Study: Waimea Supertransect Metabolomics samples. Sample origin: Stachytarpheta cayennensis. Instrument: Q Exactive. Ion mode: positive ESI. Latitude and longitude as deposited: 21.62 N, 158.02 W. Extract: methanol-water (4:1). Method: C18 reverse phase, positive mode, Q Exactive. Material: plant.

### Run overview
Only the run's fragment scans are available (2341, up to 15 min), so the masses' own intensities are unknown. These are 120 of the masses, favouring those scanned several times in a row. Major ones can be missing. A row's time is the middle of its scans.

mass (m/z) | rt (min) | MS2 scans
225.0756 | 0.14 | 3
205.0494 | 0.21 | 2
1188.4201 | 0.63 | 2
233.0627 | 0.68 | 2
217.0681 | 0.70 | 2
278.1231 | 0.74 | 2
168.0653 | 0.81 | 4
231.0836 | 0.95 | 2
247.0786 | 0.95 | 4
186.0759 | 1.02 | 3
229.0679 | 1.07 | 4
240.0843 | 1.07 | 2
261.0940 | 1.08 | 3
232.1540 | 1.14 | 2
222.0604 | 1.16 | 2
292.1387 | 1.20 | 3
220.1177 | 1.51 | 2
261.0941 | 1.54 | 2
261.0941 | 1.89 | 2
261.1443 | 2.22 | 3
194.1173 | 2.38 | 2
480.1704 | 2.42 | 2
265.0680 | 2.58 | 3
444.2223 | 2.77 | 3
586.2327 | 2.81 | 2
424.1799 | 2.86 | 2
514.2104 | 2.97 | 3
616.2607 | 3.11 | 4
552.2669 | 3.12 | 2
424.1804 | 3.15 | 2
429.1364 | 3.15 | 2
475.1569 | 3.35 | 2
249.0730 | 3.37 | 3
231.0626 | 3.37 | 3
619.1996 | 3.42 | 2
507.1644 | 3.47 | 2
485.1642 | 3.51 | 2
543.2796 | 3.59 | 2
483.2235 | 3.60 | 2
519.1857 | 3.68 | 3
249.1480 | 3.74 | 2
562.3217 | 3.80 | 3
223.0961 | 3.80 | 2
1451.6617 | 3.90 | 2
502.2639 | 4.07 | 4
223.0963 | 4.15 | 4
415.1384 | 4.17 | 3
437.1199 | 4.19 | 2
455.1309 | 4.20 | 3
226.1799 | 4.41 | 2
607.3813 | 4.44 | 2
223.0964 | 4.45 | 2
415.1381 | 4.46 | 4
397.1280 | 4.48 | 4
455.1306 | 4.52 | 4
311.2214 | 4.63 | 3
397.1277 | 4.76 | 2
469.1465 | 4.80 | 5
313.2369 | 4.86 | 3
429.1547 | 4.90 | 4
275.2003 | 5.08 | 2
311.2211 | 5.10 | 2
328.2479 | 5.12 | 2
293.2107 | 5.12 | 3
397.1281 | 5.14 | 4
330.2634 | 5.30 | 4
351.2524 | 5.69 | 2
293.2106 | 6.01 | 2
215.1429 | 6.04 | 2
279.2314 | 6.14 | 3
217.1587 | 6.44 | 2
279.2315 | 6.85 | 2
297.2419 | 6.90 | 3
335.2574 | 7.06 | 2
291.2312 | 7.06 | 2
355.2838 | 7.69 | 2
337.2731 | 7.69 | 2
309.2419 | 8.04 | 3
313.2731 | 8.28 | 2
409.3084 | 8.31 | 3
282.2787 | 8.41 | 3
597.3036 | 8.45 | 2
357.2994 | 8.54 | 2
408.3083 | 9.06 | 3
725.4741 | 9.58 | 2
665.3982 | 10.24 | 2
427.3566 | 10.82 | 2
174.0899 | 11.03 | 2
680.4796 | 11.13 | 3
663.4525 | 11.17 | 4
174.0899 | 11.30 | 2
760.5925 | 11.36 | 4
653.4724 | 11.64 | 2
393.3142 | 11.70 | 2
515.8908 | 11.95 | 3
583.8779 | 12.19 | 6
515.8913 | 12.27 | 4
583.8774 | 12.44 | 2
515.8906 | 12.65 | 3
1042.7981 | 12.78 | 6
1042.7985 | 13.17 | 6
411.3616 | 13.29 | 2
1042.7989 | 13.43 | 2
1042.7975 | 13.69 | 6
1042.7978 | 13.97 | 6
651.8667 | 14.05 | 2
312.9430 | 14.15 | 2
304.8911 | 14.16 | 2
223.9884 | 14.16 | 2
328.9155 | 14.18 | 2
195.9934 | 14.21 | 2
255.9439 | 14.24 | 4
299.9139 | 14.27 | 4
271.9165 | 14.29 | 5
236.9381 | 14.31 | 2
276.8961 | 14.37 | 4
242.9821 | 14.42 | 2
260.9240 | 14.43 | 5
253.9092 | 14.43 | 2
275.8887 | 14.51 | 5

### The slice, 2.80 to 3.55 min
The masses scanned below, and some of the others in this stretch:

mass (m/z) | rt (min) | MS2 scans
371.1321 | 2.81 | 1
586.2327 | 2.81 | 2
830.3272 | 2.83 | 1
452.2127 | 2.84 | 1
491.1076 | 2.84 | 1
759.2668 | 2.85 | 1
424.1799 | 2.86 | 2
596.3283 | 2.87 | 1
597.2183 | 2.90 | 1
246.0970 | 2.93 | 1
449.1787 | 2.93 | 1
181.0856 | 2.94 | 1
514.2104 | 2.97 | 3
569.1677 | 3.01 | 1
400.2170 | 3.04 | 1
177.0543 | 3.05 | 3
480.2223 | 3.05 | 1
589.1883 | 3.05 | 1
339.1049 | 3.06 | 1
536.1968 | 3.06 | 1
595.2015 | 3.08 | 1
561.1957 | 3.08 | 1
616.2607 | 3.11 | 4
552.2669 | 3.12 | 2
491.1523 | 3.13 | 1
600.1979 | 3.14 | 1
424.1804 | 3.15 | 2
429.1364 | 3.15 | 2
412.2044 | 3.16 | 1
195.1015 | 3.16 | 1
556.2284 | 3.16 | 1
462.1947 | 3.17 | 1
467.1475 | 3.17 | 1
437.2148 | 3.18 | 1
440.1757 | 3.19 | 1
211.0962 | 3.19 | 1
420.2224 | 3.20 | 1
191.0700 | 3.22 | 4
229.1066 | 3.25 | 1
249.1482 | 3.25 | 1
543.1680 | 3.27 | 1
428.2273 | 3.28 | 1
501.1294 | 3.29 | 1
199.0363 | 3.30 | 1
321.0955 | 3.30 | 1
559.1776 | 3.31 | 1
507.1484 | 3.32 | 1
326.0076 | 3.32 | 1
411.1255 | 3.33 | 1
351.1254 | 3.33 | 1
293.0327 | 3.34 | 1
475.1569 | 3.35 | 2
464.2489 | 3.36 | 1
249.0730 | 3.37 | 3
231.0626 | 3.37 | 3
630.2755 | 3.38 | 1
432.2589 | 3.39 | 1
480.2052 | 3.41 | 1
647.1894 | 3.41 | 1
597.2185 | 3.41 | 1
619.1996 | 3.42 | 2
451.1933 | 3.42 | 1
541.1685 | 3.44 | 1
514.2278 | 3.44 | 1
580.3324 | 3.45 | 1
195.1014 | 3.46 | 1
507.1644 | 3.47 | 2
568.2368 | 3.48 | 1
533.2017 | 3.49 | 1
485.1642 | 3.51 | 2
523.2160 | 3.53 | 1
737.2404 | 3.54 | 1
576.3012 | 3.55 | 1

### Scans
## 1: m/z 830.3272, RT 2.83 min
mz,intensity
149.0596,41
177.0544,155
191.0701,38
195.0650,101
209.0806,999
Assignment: Likely formula C17H26O11 ([2M+NH4]+, ion C34H56NO22+). Class: Prenol lipids. This ion alone may not settle the call.
Assigned peaks: 149.0596 C9H9O2+; 177.0544 C10H9O3+; 195.0650 C10H11O4+; 209.0806 C11H13O4+

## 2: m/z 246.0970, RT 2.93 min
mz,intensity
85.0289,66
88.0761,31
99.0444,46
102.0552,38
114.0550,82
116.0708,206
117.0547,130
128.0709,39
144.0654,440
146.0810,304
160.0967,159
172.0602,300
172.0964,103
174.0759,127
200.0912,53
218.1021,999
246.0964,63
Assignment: Tentative composition C10H16NO6+.
Assigned peaks: 85.0289 C4H5O2+ (loss of C6H11NO4); 99.0444 C5H7O2+ (loss of C5H9NO4); 114.0550 C5H8NO2+ (loss of C5H8O4); 116.0708 C5H10NO2+ (loss of C5H6O4); 117.0547 C5H9O3+ (loss of C5H7NO3); 144.0654 C6H10NO3+ (loss of C4H6O3); 146.0810 C6H12NO3+ (loss of C4H4O3); 160.0967 C7H14NO3+ (loss of C3H2O3); 172.0602 C7H10NO4+ (loss of C3H6O2); 172.0964 C8H14NO3+ (loss of C2H2O3); 174.0759 C7H12NO4+ (loss of C3H4O2); 200.0912 C9H14NO4+ (loss of CH2O2); 218.1021 C9H16NO5+ (loss of CO); 246.0964 C10H16NO6+ precursor

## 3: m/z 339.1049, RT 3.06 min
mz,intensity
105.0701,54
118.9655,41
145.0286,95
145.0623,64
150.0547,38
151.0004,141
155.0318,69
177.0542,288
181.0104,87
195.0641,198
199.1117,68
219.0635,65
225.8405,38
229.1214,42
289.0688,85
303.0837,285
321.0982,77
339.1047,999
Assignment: Tentative composition C14H20NaO8+.
Assigned peaks: 105.0701 C8H9+; 145.0286 C9H5O2+; 145.0623 C8H10NaO+ (loss of C6H10O7); 151.0004 C5H4NaO4+ (loss of C9H16O4); 155.0318 C5H8NaO4+ (loss of C9H12O4); 177.0542 C10H9O3+; 181.0104 C6H6NaO5+ (loss of C8H14O3); 219.0635 C10H12NaO4+ (loss of C4H8O4); 339.1047 C14H20NaO8+ precursor

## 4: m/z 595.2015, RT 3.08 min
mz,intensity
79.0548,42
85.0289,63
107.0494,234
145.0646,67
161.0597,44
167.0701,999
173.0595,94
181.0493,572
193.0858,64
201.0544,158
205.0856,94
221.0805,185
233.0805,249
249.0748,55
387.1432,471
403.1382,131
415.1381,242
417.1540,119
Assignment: The ion is C28H35O14+. Class: Lignan glycosides.
Assigned peaks: 79.0548 C6H7+; 85.0289 C4H5O2+; 107.0494 C7H7O+; 145.0646 C10H9O+; 161.0597 C10H9O2+; 167.0701 C9H11O3+; 173.0595 C11H9O2+; 181.0493 C9H9O4+; 193.0858 C11H13O3+; 201.0544 C12H9O3+; 205.0856 C12H13O3+; 221.0805 C12H13O4+; 233.0805 C13H13O4+; 387.1432 C21H23O7+; 403.1382 C21H23O8+ (loss of C7H12O6); 415.1381 C22H23O8+ (loss of C6H12O6); 417.1540 C22H25O8+ (loss of C6H10O6)

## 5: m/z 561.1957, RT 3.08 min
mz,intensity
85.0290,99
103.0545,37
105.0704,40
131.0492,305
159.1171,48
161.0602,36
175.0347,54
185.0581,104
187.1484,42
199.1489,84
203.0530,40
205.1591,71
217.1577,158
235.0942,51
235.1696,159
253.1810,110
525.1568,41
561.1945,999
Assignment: Tentative composition C28H33O12+.
Assigned peaks: 85.0290 C4H5O2+; 103.0545 C8H7+; 105.0704 C8H9+; 131.0492 C9H7O+; 159.1171 C12H15+; 161.0602 C10H9O2+; 187.1484 C14H19+; 199.1489 C15H19+; 205.1591 C14H21O+; 235.1696 C15H23O2+; 253.1810 C15H25O3+; 561.1945 C28H33O12+ precursor

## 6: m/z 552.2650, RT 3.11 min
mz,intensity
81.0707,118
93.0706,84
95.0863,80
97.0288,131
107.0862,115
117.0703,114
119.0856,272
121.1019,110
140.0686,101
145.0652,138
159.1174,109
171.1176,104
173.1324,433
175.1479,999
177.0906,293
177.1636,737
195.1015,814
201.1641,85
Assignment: Likely formula C24H38O13 ([M+NH4]+, ion C24H42NO13+). A better scan would help confirm this.
Assigned peaks: 81.0707 C6H9+; 93.0706 C7H9+; 95.0863 C7H11+; 97.0288 C5H5O2+; 107.0862 C8H11+; 117.0703 C9H9+; 119.0856 C9H11+; 121.1019 C9H13+; 145.0652 C10H9O+; 159.1174 C12H15+; 171.1176 C13H15+; 173.1324 C13H17+; 175.1479 C13H19+; 177.0906 C11H13O2+; 177.1636 C13H21+; 195.1015 C11H15O3+; 201.1641 C15H21+

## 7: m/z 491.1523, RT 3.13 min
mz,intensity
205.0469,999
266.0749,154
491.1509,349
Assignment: Likely formula C22H28O11 ([M+Na]+, ion C22H28NaO11+).
Assigned peaks: 205.0469 C9H10NaO4+; 491.1509 C22H28NaO11+ precursor
Ranked candidates for C22H28O11 [M+Na]+: 0.19 COc1cc(C(=O)C(CO)Oc2c(OC)cc(C(O)C(O)CO)cc2OC)cc(OC)c1O (in silico); 0.81 none of these

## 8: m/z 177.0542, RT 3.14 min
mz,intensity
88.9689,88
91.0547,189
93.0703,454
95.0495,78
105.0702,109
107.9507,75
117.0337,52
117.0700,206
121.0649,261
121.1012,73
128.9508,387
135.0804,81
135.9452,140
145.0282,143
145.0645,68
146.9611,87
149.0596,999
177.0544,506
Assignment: Tentative composition C10H9O3+.
Assigned peaks: 91.0547 C7H7+ (loss of C3H2O3); 93.0703 C7H9+ (loss of C3O3); 95.0495 C6H7O+ (loss of C4H2O2); 105.0702 C8H9+ (loss of C2O3); 117.0337 C8H5O+ (loss of C2H4O2); 121.0649 C8H9O+ (loss of C2O2); 145.0282 C9H5O2+ (loss of CH4O); 149.0596 C9H9O2+ (loss of CO); 177.0544 C10H9O3+ precursor

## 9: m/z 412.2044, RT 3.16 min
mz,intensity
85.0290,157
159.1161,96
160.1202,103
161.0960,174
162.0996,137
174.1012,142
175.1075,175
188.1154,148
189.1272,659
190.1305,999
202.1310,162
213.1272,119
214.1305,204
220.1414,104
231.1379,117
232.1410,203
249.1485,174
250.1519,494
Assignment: Tentative composition C21H31O8+. The selected precursor is its M+1 isotope peak.

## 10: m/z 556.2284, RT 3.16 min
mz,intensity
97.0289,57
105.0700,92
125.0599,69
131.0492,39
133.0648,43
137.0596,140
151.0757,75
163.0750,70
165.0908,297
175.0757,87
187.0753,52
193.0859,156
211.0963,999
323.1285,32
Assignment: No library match. Candidate ion formulas, none certain: C28H34N3O9+ 0.39. By mass alone: 151.0757 C9H11O2+, 125.0599 C7H9O2+, 105.0700 C8H9+, 97.0289 C5H5O2+.

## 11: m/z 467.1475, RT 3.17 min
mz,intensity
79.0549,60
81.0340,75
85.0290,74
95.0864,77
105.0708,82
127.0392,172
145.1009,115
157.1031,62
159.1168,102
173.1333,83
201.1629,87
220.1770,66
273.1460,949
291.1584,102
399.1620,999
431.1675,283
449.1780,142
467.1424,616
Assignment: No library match. No formula scored well. By mass alone: 173.1333 C13H17+, 159.1168 C12H15+, 145.1009 C11H13+, 127.0392 C6H7O3+, 85.0290 C4H5O2+, 81.0340 C5H5O+.

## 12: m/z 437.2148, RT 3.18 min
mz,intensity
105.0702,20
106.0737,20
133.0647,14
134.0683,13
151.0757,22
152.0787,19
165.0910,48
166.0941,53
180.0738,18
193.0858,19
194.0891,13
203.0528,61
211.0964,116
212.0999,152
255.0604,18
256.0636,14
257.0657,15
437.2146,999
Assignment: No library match. No formula scored well. By mass alone: 151.0757 C9H11O2+, 105.0702 C8H9+.

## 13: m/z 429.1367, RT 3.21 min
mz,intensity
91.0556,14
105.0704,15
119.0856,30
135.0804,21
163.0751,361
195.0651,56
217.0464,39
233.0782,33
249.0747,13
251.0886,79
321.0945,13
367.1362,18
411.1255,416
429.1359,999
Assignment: Likely formula C17H26O11 ([M+Na]+, ion C17H26NaO11+). A better scan would help confirm this.
Assigned peaks: 119.0856 C9H11+; 135.0804 C9H11O+; 163.0751 C10H11O2+; 195.0651 C10H11O4+; 217.0464 C10H10NaO4+; 233.0782 C11H14NaO4+ (loss of C6H12O7); 251.0886 C11H16NaO5+ (loss of C6H10O6); 367.1362 C16H24NaO8+ (loss of CH2O3); 411.1255 C17H24NaO10+ (loss of H2O); 429.1359 C17H26NaO11+ precursor

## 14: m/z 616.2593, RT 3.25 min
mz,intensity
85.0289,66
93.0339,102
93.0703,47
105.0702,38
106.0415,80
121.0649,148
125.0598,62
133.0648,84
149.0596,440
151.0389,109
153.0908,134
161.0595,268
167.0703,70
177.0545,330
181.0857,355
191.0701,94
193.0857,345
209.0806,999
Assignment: Tentatively COc1cc(C=CCO)cc(OC)c1OC(CO)C(O)c1cc(OC)c(OC2OC(CO)C(O)C(O)C2O)c(OC)c1 or a related isomer (C28H38O14, [M+NH4]+). Class: Lignan glycosides.
Assigned peaks: 85.0289 C4H5O2+; 93.0339 C6H5O+; 93.0703 C7H9+; 121.0649 C8H9O+; 125.0598 C7H9O2+; 133.0648 C9H9O+; 149.0596 C9H9O2+; 151.0389 C8H7O3+; 153.0908 C9H13O2+; 161.0595 C10H9O2+; 167.0703 C9H11O3+; 177.0545 C10H9O3+; 181.0857 C10H13O3+; 191.0701 C11H11O3+; 193.0857 C11H13O3+; 209.0806 C11H13O4+
Ranked candidates for C28H38O14 [M+NH4]+: 0.11 COc1cc(C=CCO)cc(OC)c1OC(CO)C(O)c1cc(OC)c(OC2OC(CO)C(O)C(O)C2O)c(OC)c1; 0.09 COc1cc(C(O)C(COC2OC(CO)C(O)C(O)C2O)Oc2c(OC)cc(C=CCO)cc2OC)cc(OC)c1O; 0.04 COc1cc(C(O)C(CO)Oc2c(OC)cc(C=CCOC3OC(CO)C(O)C(O)C3O)cc2OC)cc(OC)c1O; 0.03 COc1cc(C(O)C(COC2C(O)OC(CO)C(O)C2O)Oc2c(OC)cc(C=CCO)cc2OC)cc(OC)c1O; 0.73 none of these

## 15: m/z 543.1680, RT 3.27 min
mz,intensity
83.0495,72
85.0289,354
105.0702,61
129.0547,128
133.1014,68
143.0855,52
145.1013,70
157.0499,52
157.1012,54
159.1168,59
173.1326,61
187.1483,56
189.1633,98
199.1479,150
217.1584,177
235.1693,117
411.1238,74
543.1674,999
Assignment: Likely formula C22H32O14 ([M+Na]+, ion C22H32NaO14+). This ion alone may not settle the call.
Assigned peaks: 83.0495 C5H7O+; 85.0289 C4H5O2+; 105.0702 C8H9+; 129.0547 C6H9O3+; 133.1014 C10H13+; 143.0855 C11H11+; 145.1013 C11H13+; 157.0499 C7H9O4+; 157.1012 C12H13+; 159.1168 C12H15+; 173.1326 C13H17+; 187.1483 C14H19+; 189.1633 C14H21+; 199.1479 C15H19+; 217.1584 C15H21O+; 235.1693 C15H23O2+; 543.1674 C22H32NaO14+ precursor

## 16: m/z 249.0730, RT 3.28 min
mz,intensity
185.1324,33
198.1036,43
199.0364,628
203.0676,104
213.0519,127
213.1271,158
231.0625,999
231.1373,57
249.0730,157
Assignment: [M+Na]+ of C11H14O5; best candidate, uncertain: Genipin, COC(=O)C1=COC(O)C2C(CO)=CCC12. Class: Prenol lipids.
Assigned peaks: 203.0676 C10H12NaO3+ (loss of CH2O2); 231.0625 C11H12NaO4+ (loss of H2O); 249.0730 C11H14NaO5+ precursor
Ranked candidates for C11H14O5 [M+Na]+: 0.58 Genipin, COC(=O)C1=COC(O)C2C(CO)=CCC12; 0.07 COC(=O)C1=C2CCC(C)=C2C(O)OC1O; 0.35 none of these

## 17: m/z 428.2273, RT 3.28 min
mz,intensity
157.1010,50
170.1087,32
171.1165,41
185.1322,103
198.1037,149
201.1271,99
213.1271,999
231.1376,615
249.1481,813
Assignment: Tentatively Pteroside D, Cc1cc2c(c(C)c1CCOC1OC(CO)C(O)C(O)C1O)C(=O)C(C)(C)C2O or a related isomer (C21H30O8, [M+NH4]+).
Assigned peaks: 157.1010 C12H13+; 171.1165 C13H15+; 185.1322 C14H17+; 198.1037 C14H14O+•; 201.1271 C14H17O+; 213.1271 C15H17O+; 231.1376 C15H19O2+ (loss of C6H15NO6); 249.1481 C15H21O3+ (loss of C6H13NO5)
Ranked candidates for C21H30O8 [M+NH4]+: 0.31 Pteroside D, Cc1cc2c(c(C)c1CCOC1OC(CO)C(O)C(O)C1O)C(=O)C(C)(C)C2O; 0.24 Pteroside A, Cc1cc2c(c(C)c1CCOC1OC(CO)C(O)C(O)C1O)C(=O)C(C)(CO)C2; 0.04 Cc1cc2c(c(CO)c1CCOC1OC(CO)C(O)C(O)C1O)C(=O)C(C)C2C; 0.41 none of these

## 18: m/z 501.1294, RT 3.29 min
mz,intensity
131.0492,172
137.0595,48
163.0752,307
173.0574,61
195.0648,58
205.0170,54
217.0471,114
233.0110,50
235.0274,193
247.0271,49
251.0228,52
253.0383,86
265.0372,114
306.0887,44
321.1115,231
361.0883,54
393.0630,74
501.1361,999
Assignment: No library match. Candidate ion formulas, none certain: C22H26N2NaO8S+ 0.19.

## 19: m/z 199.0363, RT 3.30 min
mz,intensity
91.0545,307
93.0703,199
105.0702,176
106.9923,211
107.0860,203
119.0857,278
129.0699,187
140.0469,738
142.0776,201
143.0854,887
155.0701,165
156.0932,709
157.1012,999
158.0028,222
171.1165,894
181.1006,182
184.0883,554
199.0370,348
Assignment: Tentative composition C10H8NaO3+. May be an in-source fragment.

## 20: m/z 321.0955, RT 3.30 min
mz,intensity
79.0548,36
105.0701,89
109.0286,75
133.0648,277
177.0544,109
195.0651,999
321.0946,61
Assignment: The ion is C16H17O7+.
Assigned peaks: 105.0701 C8H9+; 109.0286 C6H5O2+; 133.0648 C9H9O+ (loss of C7H8O6); 177.0544 C10H9O3+ (loss of C6H8O4); 195.0651 C10H11O4+ (loss of C6H6O3); 321.0946 C16H17O7+ precursor

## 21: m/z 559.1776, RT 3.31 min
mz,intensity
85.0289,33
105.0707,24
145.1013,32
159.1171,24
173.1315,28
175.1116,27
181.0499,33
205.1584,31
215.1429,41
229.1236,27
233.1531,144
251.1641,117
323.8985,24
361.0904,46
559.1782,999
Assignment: Tentative composition C26H32NaO12+.
Assigned peaks: 85.0289 C4H5O2+; 105.0707 C8H9+; 145.1013 C11H13+; 159.1171 C12H15+; 175.1116 C12H15O+; 181.0499 C9H9O4+; 205.1584 C14H21O+; 215.1429 C15H19O+; 233.1531 C15H21O2+; 251.1641 C15H23O3+; 361.0904 C16H18NaO8+ (loss of C10H14O4); 559.1782 C26H32NaO12+ precursor

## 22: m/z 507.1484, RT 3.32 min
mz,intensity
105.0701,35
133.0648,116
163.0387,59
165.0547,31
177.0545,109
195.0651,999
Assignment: Tentative composition C24H27O12+.
Assigned peaks: 133.0648 C9H9O+; 163.0387 C9H7O3+; 177.0545 C10H9O3+; 195.0651 C10H11O4+

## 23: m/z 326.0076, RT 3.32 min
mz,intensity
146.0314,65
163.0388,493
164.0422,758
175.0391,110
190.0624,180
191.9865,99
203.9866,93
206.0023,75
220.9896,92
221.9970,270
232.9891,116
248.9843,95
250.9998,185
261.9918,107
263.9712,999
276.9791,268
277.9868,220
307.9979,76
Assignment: Reads as metal adduct ion.

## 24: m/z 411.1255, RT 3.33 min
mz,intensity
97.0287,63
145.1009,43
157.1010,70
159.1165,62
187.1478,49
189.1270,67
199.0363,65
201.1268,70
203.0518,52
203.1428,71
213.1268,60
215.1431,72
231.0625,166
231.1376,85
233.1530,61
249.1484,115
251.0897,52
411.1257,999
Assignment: Likely formula C17H24O10 ([M+Na]+, ion C17H24NaO10+). Class: Prenol lipids. A better scan would help confirm this.
Assigned peaks: 97.0287 C5H5O2+; 145.1009 C11H13+; 157.1010 C12H13+; 159.1165 C12H15+; 187.1478 C14H19+; 189.1270 C13H17O+; 199.0363 C10H8NaO3+; 201.1268 C14H17O+; 203.1428 C14H19O+; 213.1268 C15H17O+; 215.1431 C15H19O+ (loss of C2H5NaO9); 231.0625 C11H12NaO4+ (loss of C6H12O6); 231.1376 C15H19O2+ (loss of C2H5NaO8); 249.1484 C15H21O3+ (loss of C2H3NaO7); 251.0897 C11H16NaO5+ (loss of C6H8O5); 411.1257 C17H24NaO10+ precursor
Ranked candidates for C17H24O10 [M+Na]+: 0.28 Geniposide, COC(=O)C1=COC(OC2OC(CO)C(O)C(O)C2O)C2C(CO)=CCC12; 0.05 7,8-Dehydropenstemonoside, COC(=O)C1=COC(OC2OC(CO)C(O)C(O)C2O)C2C(C)=CC(O)C12; 0.67 none of these

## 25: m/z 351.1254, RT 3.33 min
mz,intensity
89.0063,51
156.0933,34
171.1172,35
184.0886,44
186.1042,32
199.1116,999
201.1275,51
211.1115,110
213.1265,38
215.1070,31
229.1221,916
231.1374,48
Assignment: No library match. Candidate ion formulas, none certain: C18H23O5S+ 0.42.

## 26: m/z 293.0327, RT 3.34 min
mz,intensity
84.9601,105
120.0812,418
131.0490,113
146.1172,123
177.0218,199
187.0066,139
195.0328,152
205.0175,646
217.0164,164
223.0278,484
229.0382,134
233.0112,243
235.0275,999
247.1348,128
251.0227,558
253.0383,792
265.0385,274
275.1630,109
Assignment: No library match. No formula scored well. Mass differences fit CO to 265.0385, C2H2O to 251.0227, C2H4O2 to 233.0112.

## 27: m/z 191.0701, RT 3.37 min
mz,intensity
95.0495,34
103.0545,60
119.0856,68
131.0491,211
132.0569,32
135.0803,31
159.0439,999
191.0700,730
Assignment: Level 3: related to the [M+H-H2O]+ ion of Sinapyl alcohol, COc1cc(C=CCO)cc(OC)c1O, with -H2 (-2.0157 Da). That gives C11H11O3+. The formula is firmer than the structure.
Assigned peaks: 95.0495 C6H7O+ (loss of C5H4O2); 103.0545 C8H7+ (loss of C3H4O3); 119.0856 C9H11+ (loss of C2O3); 131.0491 C9H7O+ (loss of C2H4O2); 135.0803 C9H11O+ (loss of C2O2); 159.0439 C10H7O2+ (loss of CH4O); 191.0700 C11H11O3+ precursor

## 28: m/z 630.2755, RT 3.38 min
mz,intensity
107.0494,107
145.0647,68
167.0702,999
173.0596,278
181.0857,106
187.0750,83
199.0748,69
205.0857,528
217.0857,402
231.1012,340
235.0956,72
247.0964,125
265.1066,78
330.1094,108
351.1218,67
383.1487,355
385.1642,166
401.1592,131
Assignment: Tentatively COc1cc(C(OC)C2COC(c3cc(OC)c(O)c(OC)c3)C2COC2OC(CO)C(O)C(O)C2O)cc(OC)c1O or a related isomer (C29H40O14, [M+NH4]+). Class: Lignan glycosides.
Assigned peaks: 107.0494 C7H7O+; 145.0647 C10H9O+; 167.0702 C9H11O3+; 173.0596 C11H9O2+; 181.0857 C10H13O3+; 187.0750 C12H11O2+; 199.0748 C13H11O2+; 205.0857 C12H13O3+; 217.0857 C13H13O3+; 231.1012 C14H15O3+; 247.0964 C14H15O4+; 265.1066 C14H17O5+; 330.1094 C18H18O6+•
Ranked candidates for C29H40O14 [M+NH4]+: 0.41 COc1cc(C(OC)C2COC(c3cc(OC)c(O)c(OC)c3)C2COC2OC(CO)C(O)C(O)C2O)cc(OC)c1O; 0.04 COc1cc(C2OCC(C(OC)c3cc(OC)c(OC4OC(CO)C(O)C(O)C4O)c(OC)c3)C2CO)cc(OC)c1O (in silico); 0.55 none of these

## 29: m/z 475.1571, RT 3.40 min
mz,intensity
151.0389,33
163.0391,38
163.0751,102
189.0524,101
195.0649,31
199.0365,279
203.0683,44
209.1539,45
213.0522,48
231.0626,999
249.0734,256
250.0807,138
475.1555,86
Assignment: Elutes with scan 16, and the two masses fit one molecule, C11H14O5, as [M+Na]+ there and [2M+Na]+ here. So this ion is probably C22H28NaO10+.
Assigned peaks: 163.0751 C10H11O2+; 189.0524 C9H10NaO3+; 199.0365 C10H8NaO3+; 203.0683 C10H12NaO3+; 209.1539 C13H21O2+; 213.0522 C11H10NaO3+; 231.0626 C11H12NaO4+; 249.0734 C11H14NaO5+; 250.0807 C11H15NaO5+•; 475.1555 C22H28NaO10+ precursor

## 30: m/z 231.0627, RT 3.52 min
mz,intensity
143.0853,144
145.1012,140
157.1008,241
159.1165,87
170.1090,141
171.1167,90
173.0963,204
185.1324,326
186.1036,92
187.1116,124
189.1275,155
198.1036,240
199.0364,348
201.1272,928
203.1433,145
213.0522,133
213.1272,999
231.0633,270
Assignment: Likely formula C11H12O4 ([M+Na]+, ion C11H12NaO4+). Much of the strong signal is not assigned to this ion.

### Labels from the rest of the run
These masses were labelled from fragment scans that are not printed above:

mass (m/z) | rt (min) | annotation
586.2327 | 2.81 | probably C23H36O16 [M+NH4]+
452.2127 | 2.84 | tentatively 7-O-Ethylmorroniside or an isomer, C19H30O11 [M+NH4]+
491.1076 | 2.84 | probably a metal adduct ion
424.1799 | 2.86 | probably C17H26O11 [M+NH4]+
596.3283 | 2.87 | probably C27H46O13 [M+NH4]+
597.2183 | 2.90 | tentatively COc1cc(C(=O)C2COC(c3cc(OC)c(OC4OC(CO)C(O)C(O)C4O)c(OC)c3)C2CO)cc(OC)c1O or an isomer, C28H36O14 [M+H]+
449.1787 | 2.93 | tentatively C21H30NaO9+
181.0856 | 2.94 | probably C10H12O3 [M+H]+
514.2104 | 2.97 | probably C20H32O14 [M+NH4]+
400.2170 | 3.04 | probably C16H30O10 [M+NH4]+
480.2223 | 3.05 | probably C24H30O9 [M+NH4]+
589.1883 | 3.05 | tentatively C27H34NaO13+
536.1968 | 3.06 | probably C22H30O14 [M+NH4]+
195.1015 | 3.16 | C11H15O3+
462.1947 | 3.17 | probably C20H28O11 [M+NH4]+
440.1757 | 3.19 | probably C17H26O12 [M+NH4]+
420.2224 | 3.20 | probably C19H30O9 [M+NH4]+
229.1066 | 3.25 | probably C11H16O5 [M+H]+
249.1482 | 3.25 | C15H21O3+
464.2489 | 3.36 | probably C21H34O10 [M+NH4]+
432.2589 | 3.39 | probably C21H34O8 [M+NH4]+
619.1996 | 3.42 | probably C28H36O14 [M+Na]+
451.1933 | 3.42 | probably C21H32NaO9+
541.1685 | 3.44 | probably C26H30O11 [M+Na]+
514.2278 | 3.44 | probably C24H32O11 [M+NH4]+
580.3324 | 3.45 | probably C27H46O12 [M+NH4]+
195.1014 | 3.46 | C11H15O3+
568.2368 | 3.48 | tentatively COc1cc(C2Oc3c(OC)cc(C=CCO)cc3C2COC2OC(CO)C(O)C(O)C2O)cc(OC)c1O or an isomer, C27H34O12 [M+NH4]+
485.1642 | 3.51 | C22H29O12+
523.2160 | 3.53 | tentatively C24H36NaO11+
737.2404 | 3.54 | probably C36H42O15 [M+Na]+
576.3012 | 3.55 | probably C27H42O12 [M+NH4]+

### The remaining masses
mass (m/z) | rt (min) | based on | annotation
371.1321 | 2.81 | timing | probably [M+H-2H2O]+ of the molecule that gives 424.1799 (C17H26O11)
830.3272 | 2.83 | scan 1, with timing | probably [2M+NH4]+ of the molecule that gives 424.1799 (C17H26O11)
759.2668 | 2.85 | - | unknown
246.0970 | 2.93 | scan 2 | tentatively C10H16NO6+
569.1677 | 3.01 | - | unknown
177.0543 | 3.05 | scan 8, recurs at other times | tentatively C10H9O3+ (perhaps background, or a peak's tail)
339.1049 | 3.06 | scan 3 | tentatively C14H20NaO8+
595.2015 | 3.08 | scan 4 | C28H35O14+
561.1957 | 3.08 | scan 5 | tentatively C28H33O12+
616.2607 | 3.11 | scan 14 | tentatively COc1cc(C=CCO)cc(OC)c1OC(CO)C(O)c1cc(OC)c(OC2OC(CO)C(O)C(O)C2O)c(OC)c1 or an isomer, C28H38O14 [M+NH4]+
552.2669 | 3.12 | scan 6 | probably C24H38O13 [M+NH4]+
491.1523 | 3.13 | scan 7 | probably C22H28O11 [M+Na]+
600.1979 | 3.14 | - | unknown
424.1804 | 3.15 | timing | probably [M+NH4]+ of the molecule that gives 429.1364 (C17H26O11)
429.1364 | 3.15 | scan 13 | probably C17H26O11 [M+Na]+
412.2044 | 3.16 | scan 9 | perhaps an isotope peak of C21H31O8+
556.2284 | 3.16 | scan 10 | unknown
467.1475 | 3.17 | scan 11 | unknown
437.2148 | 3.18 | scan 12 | unknown
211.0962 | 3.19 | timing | probably [M+H-H2O]+ of the molecule that gives 229.1066 (C11H16O5)
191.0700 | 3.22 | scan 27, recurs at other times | C11H11O3+ (perhaps background, or a peak's tail)
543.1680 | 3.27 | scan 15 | probably C22H32O14 [M+Na]+
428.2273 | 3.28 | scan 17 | tentatively Pteroside D or an isomer, C21H30O8 [M+NH4]+
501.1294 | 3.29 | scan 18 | unknown
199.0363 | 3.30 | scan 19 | tentatively C10H8NaO3+
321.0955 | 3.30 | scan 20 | C16H17O7+
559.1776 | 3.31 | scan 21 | tentatively C26H32NaO12+
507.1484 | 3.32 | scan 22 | tentatively C24H27O12+
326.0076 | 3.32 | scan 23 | probably a metal adduct ion
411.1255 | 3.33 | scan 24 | probably C17H24O10 [M+Na]+
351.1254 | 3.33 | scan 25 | unknown
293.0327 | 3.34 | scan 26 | unknown
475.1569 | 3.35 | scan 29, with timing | probably [2M+Na]+ of the molecule that gives 249.0730 (tentatively Genipin)
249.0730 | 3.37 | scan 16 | tentatively Genipin, C11H14O5 [M+Na]+
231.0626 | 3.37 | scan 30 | probably C11H12O4 [M+Na]+ (the spectrum may be mixed)
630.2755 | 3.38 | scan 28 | tentatively COc1cc(C(OC)C2COC(c3cc(OC)c(O)c(OC)c3)C2COC2OC(CO)C(O)C(O)C2O)cc(OC)c1O or an isomer, C29H40O14 [M+NH4]+
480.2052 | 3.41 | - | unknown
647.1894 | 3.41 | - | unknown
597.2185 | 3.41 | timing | probably [M+H]+ of the molecule that gives 619.1996 (C28H36O14)
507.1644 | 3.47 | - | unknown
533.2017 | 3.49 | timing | probably [M+H-H2O]+ of the molecule that gives 568.2368 (C27H34O12)

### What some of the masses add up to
- At 2.86 min, 3 masses probably come from one molecule, C17H26O11: 424.1799 [M+NH4]+, 371.1321 [M+H-2H2O]+ and 830.3272 [2M+NH4]+.
- At 3.15 min, 2 masses probably come from one molecule, C17H26O11: 429.1364 [M+Na]+ and 424.1804 [M+NH4]+.
- At 3.25 min, 2 masses probably come from one molecule, C11H16O5: 229.1066 [M+H]+ and 211.0962 [M+H-H2O]+.
- At 3.37 min, 2 masses probably come from one molecule, tentatively Genipin (C11H14O5): 249.0730 [M+Na]+ and 475.1569 [2M+Na]+.
- At 3.42 min, 2 masses probably come from one molecule, C28H36O14: 619.1996 [M+Na]+ and 597.2185 [M+H]+.
- At 3.48 min, 2 masses probably come from one molecule, tentatively COc1cc(C2Oc3c(OC)cc(C=CCO)cc3C2COC2OC(CO)C(O)C(O)C2O)cc(OC)c1O or an isomer (C27H34O12): 568.2368 [M+NH4]+ and 533.2017 [M+H-H2O]+.